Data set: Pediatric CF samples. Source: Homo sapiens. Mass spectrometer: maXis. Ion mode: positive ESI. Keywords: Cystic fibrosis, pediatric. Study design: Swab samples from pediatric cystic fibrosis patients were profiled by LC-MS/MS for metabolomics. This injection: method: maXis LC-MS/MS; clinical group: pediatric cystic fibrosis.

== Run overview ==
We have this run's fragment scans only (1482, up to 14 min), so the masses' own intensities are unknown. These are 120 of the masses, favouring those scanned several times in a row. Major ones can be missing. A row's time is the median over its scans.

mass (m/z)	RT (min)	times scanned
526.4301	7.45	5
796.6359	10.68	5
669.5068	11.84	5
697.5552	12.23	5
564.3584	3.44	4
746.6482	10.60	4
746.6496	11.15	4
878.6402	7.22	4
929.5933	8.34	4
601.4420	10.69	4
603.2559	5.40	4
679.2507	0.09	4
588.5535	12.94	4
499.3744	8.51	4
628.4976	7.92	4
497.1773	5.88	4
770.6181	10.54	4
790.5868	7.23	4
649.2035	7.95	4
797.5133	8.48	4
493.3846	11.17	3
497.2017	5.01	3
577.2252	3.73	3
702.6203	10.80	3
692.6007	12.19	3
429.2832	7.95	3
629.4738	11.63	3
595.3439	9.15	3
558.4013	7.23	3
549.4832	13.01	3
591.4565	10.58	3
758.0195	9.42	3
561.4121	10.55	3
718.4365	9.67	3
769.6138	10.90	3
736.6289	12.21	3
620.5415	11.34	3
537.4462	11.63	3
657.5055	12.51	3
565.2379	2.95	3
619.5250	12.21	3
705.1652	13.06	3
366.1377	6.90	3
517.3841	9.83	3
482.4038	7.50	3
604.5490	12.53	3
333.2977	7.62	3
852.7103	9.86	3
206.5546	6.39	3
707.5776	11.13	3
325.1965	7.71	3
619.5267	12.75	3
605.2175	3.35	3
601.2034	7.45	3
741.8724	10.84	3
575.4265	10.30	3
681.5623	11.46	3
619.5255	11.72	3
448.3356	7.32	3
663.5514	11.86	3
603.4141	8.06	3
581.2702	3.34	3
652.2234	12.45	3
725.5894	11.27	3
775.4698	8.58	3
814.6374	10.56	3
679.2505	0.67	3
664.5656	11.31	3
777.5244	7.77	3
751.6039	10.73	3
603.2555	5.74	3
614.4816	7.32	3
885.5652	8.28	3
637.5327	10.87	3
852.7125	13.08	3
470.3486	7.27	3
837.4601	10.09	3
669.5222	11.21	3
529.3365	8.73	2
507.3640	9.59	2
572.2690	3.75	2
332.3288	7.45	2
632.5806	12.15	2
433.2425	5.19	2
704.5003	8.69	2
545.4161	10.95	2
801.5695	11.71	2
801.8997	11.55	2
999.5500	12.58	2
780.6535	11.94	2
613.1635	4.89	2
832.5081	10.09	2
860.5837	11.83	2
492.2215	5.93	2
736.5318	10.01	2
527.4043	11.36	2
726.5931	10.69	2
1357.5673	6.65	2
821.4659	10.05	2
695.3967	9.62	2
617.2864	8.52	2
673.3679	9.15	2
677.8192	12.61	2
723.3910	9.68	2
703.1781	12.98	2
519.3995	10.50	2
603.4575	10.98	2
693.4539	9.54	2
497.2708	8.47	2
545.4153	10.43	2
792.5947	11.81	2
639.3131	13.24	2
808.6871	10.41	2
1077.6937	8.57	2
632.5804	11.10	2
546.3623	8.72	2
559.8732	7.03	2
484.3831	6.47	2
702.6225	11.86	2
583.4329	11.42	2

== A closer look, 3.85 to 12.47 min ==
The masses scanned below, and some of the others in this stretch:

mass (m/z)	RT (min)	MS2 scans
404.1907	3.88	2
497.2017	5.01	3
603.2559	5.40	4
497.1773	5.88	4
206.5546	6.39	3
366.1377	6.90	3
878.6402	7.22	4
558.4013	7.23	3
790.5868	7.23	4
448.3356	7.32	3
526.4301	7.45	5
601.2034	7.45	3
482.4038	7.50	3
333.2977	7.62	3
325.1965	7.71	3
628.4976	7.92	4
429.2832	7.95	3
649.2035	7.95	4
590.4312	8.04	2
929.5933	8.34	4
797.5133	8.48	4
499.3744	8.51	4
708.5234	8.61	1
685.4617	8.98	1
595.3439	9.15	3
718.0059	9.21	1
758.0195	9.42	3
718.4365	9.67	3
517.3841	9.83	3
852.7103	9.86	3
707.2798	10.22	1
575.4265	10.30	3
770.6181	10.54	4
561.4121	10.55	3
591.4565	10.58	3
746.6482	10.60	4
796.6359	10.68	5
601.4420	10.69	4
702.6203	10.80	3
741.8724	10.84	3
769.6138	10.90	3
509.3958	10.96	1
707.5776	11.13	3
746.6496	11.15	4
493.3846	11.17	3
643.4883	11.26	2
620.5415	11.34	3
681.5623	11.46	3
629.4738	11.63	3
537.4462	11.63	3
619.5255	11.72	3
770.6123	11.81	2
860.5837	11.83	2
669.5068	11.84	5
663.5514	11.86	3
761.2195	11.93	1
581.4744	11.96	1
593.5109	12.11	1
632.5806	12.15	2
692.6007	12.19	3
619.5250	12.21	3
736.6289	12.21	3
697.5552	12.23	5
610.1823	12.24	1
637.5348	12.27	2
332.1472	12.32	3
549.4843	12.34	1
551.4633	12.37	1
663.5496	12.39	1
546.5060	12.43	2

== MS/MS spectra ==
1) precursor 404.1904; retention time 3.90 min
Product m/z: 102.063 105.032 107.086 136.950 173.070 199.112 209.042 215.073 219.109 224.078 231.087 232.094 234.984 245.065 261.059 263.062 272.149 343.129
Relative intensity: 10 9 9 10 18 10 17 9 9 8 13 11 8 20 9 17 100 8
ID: Neutral losses: C5H8O4 to 272.149. By mass alone: 107.086 C8H11+.

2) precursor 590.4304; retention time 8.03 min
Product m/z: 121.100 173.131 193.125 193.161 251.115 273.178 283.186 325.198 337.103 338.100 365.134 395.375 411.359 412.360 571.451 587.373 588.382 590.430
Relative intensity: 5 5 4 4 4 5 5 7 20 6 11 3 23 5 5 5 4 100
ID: By mass alone: 173.131 C13H17+.

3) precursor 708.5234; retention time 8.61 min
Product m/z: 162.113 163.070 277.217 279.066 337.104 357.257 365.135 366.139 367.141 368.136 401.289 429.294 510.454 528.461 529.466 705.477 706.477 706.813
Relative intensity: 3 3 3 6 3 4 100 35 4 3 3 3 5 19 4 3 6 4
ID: Best ion formula, uncertain: C35H75NNaO11+. Another ion of the same compound would help confirm this.

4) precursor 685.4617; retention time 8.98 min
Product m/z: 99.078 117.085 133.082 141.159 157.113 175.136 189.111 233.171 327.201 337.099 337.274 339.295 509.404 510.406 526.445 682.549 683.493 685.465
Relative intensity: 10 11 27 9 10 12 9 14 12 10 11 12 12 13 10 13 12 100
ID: Not annotated.

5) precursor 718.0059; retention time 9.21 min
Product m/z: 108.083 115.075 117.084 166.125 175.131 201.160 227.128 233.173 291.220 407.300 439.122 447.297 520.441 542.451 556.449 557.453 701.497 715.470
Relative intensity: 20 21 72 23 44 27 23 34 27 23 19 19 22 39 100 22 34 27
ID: By mass alone: 115.075 C6H11O2+.

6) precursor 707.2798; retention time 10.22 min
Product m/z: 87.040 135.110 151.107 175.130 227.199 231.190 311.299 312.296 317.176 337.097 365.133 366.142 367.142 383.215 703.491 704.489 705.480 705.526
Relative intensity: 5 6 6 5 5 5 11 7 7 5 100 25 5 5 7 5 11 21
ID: Best ion formula, uncertain: C40H44NaO10+.
Assigned peaks: 227.199 C14H27O2+ | 366.142 C20H23NaO5+•

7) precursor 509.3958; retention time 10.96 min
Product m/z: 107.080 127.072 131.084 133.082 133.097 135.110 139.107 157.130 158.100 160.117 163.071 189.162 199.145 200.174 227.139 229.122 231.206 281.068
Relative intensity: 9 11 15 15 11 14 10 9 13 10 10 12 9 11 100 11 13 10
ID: By mass alone: 133.097 C5H13N2O2+, 131.084 C10H11+.

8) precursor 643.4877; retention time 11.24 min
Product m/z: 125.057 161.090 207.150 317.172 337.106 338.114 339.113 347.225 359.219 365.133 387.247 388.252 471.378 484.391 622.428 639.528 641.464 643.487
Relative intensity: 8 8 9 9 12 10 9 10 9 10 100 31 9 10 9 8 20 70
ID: Best ion formula, uncertain: C38H68NaO6+. A better scan would help confirm this.

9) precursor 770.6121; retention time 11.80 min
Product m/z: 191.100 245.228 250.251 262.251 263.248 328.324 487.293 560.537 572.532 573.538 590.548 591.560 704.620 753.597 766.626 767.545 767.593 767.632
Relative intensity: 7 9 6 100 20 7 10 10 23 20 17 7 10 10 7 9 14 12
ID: Ion C44H84NO9+, likely [M+H]+ of C44H83NO9; structure open. Class: Sphingolipids.
Assigned peaks: 262.251 C18H32N+ | 560.537 C37H70NO2+ | 572.532 C42H68+• | 573.538 C42H69+ | 590.548 C38H72NO3+ loss of C6H12O6

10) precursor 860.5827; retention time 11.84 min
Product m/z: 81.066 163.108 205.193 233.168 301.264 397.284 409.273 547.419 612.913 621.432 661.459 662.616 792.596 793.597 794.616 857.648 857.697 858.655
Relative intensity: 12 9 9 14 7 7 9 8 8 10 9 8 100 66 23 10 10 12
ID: No confident match or formula.

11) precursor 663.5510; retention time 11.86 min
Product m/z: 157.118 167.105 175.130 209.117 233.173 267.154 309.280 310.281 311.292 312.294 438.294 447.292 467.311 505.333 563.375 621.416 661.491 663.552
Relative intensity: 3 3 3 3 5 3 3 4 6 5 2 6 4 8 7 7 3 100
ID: Best ion formula, uncertain: C41H75O6+. A better scan would help confirm this.

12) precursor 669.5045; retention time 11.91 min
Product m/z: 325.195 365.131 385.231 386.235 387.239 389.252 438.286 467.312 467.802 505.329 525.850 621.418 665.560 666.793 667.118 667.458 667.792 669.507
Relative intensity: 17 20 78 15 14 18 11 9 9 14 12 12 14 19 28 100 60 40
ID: Best ion formula, uncertain: C42H69O6+. A better scan would help confirm this. Much of the strong signal is not assigned to this ion.

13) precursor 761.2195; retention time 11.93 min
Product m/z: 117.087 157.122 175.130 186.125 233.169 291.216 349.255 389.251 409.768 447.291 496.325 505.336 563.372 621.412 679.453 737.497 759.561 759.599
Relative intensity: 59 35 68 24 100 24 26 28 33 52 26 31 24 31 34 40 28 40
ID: By mass alone: 157.122 C9H17O2+.

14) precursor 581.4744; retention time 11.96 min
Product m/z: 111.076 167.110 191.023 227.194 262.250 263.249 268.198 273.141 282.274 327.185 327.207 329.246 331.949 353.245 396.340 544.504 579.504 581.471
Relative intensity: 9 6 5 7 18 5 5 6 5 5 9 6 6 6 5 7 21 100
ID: Best ion formula, uncertain: C33H66NaO6+. Another ion of the same compound would help confirm this.

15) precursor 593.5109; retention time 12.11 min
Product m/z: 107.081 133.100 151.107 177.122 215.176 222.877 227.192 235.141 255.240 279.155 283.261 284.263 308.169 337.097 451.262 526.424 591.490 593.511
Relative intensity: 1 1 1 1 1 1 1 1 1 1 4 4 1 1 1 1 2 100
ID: Best ion formula, uncertain: C37H69O5+. A better scan would help confirm this.

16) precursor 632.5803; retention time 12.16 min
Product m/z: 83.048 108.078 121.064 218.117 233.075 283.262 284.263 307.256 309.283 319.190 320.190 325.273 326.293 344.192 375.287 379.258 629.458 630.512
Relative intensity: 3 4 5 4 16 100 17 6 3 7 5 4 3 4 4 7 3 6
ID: Best ion formula, uncertain: C37H78NO6+.
Assigned peaks: 121.064 C8H9O+ | 283.262 C18H35O2+ | 325.273 C20H37O3+

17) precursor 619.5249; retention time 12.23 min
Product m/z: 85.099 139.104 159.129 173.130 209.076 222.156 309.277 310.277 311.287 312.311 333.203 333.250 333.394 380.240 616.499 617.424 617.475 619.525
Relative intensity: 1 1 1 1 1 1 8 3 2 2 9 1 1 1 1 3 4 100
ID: Best ion formula, uncertain: C39H71O5+. A better scan would help confirm this.

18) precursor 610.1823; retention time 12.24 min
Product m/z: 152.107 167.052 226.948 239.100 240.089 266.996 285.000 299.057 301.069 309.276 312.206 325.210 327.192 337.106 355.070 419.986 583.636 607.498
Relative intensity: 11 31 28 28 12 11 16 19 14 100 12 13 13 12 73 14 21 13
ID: Reads as siloxane background ion. A better scan would help confirm this.

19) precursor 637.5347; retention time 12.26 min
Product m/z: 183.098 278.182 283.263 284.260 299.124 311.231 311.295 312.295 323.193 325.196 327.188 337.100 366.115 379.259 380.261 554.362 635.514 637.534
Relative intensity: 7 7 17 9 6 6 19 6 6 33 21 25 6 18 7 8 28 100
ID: Unknown.

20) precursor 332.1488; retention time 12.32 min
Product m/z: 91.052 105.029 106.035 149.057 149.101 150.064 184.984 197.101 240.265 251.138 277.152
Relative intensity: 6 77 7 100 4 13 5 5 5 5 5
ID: The ion is C18H22NO5+. A better scan would help confirm this. Much of the strong signal is not assigned to this ion.

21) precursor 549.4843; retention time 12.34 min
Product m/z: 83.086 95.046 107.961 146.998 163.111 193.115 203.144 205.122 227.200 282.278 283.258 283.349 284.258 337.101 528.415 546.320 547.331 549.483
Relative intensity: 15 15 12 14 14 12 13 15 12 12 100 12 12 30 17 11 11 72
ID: Best ion formula, uncertain: C33H66NaO4+. Another ion of the same compound would help confirm this. Much of the strong signal is not assigned to this ion.

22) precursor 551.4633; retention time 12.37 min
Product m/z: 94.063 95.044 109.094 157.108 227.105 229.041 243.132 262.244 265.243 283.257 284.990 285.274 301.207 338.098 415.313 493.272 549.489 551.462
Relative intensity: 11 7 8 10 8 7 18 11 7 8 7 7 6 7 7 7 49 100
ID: The ion is C32H64NaO5+. Another ion of the same compound would help confirm this.

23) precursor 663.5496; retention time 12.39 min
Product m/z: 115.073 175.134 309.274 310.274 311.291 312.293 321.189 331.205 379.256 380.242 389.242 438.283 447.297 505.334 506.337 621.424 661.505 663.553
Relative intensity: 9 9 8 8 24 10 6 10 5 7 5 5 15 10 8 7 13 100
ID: Best ion formula, uncertain: C41H75O6+. A better scan would help confirm this.

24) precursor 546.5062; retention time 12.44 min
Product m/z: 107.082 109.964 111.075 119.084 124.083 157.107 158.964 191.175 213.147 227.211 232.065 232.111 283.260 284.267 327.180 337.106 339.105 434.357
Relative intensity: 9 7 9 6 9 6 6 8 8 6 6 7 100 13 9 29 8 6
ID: Best ion formula, uncertain: C32H68NO5+. A better scan would help confirm this. Much of the strong signal is not assigned to this ion.

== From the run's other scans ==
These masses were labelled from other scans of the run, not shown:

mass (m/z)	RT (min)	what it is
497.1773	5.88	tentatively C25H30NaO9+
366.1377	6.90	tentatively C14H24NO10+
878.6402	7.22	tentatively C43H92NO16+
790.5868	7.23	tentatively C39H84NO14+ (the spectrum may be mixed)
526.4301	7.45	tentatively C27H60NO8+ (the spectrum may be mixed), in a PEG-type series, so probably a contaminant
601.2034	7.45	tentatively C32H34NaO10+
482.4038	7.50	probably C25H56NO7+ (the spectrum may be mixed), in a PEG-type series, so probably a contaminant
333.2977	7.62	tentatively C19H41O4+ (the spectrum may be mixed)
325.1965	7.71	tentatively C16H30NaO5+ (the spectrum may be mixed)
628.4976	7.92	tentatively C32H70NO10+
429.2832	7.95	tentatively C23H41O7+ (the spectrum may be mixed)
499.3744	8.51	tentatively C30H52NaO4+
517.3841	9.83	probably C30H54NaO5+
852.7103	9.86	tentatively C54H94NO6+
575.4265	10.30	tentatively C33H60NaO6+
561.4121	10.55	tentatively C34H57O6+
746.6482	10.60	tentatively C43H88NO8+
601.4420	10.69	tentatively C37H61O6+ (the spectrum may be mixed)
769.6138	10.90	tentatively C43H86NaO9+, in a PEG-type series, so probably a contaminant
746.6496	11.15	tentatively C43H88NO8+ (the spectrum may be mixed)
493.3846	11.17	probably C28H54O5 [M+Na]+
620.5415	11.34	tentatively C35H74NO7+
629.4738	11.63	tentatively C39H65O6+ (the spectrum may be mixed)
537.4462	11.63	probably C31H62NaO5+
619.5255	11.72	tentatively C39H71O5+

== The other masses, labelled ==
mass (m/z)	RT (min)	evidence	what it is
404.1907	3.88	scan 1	unknown
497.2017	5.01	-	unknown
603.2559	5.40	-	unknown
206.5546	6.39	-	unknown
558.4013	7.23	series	likely an ethoxylated polymer, in a series 44.026 Da apart in neutral mass
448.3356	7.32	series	likely an ethoxylated polymer, in a series 44.026 Da apart in neutral mass
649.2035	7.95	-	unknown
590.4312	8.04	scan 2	unknown
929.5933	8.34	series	likely an ethoxylated polymer, in a series 44.026 Da apart in neutral mass
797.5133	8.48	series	likely an ethoxylated polymer, in a series 44.026 Da apart in neutral mass
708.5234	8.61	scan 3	tentatively C35H75NNaO11+
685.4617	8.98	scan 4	unknown
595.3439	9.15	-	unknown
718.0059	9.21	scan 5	unknown
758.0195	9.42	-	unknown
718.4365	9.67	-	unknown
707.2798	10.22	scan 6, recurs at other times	tentatively C40H44NaO10+ (perhaps background, or a peak's tail)
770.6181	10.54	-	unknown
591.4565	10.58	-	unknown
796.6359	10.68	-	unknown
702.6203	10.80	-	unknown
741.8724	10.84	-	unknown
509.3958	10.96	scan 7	unknown
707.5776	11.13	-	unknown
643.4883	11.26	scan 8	tentatively C38H68NaO6+
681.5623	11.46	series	likely an ethoxylated polymer, in a series 44.026 Da apart in neutral mass
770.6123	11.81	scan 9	probably C44H83NO9 [M+H]+
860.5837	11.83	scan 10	unknown
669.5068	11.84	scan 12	tentatively C42H69O6+ (the spectrum may be mixed)
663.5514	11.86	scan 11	tentatively C41H75O6+
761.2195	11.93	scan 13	unknown
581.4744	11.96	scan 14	tentatively C33H66NaO6+
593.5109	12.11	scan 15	tentatively C37H69O5+, in a PEG-type series, so probably a contaminant
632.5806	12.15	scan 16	tentatively C37H78NO6+
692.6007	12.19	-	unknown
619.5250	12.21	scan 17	tentatively C39H71O5+
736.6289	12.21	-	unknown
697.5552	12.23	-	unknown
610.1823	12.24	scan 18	probably a siloxane background ion
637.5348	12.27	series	likely an ethoxylated polymer, in a series 44.026 Da apart in neutral mass
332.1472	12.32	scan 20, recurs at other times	probably C18H22NO5+ (the spectrum may be mixed) (perhaps background, or a peak's tail)
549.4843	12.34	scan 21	tentatively C33H66NaO4+ (the spectrum may be mixed), in a PEG-type series, so probably a contaminant
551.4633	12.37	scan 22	probably C32H64NaO5+
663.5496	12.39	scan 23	tentatively C41H75O6+
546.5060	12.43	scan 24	tentatively C32H68NO5+ (the spectrum may be mixed)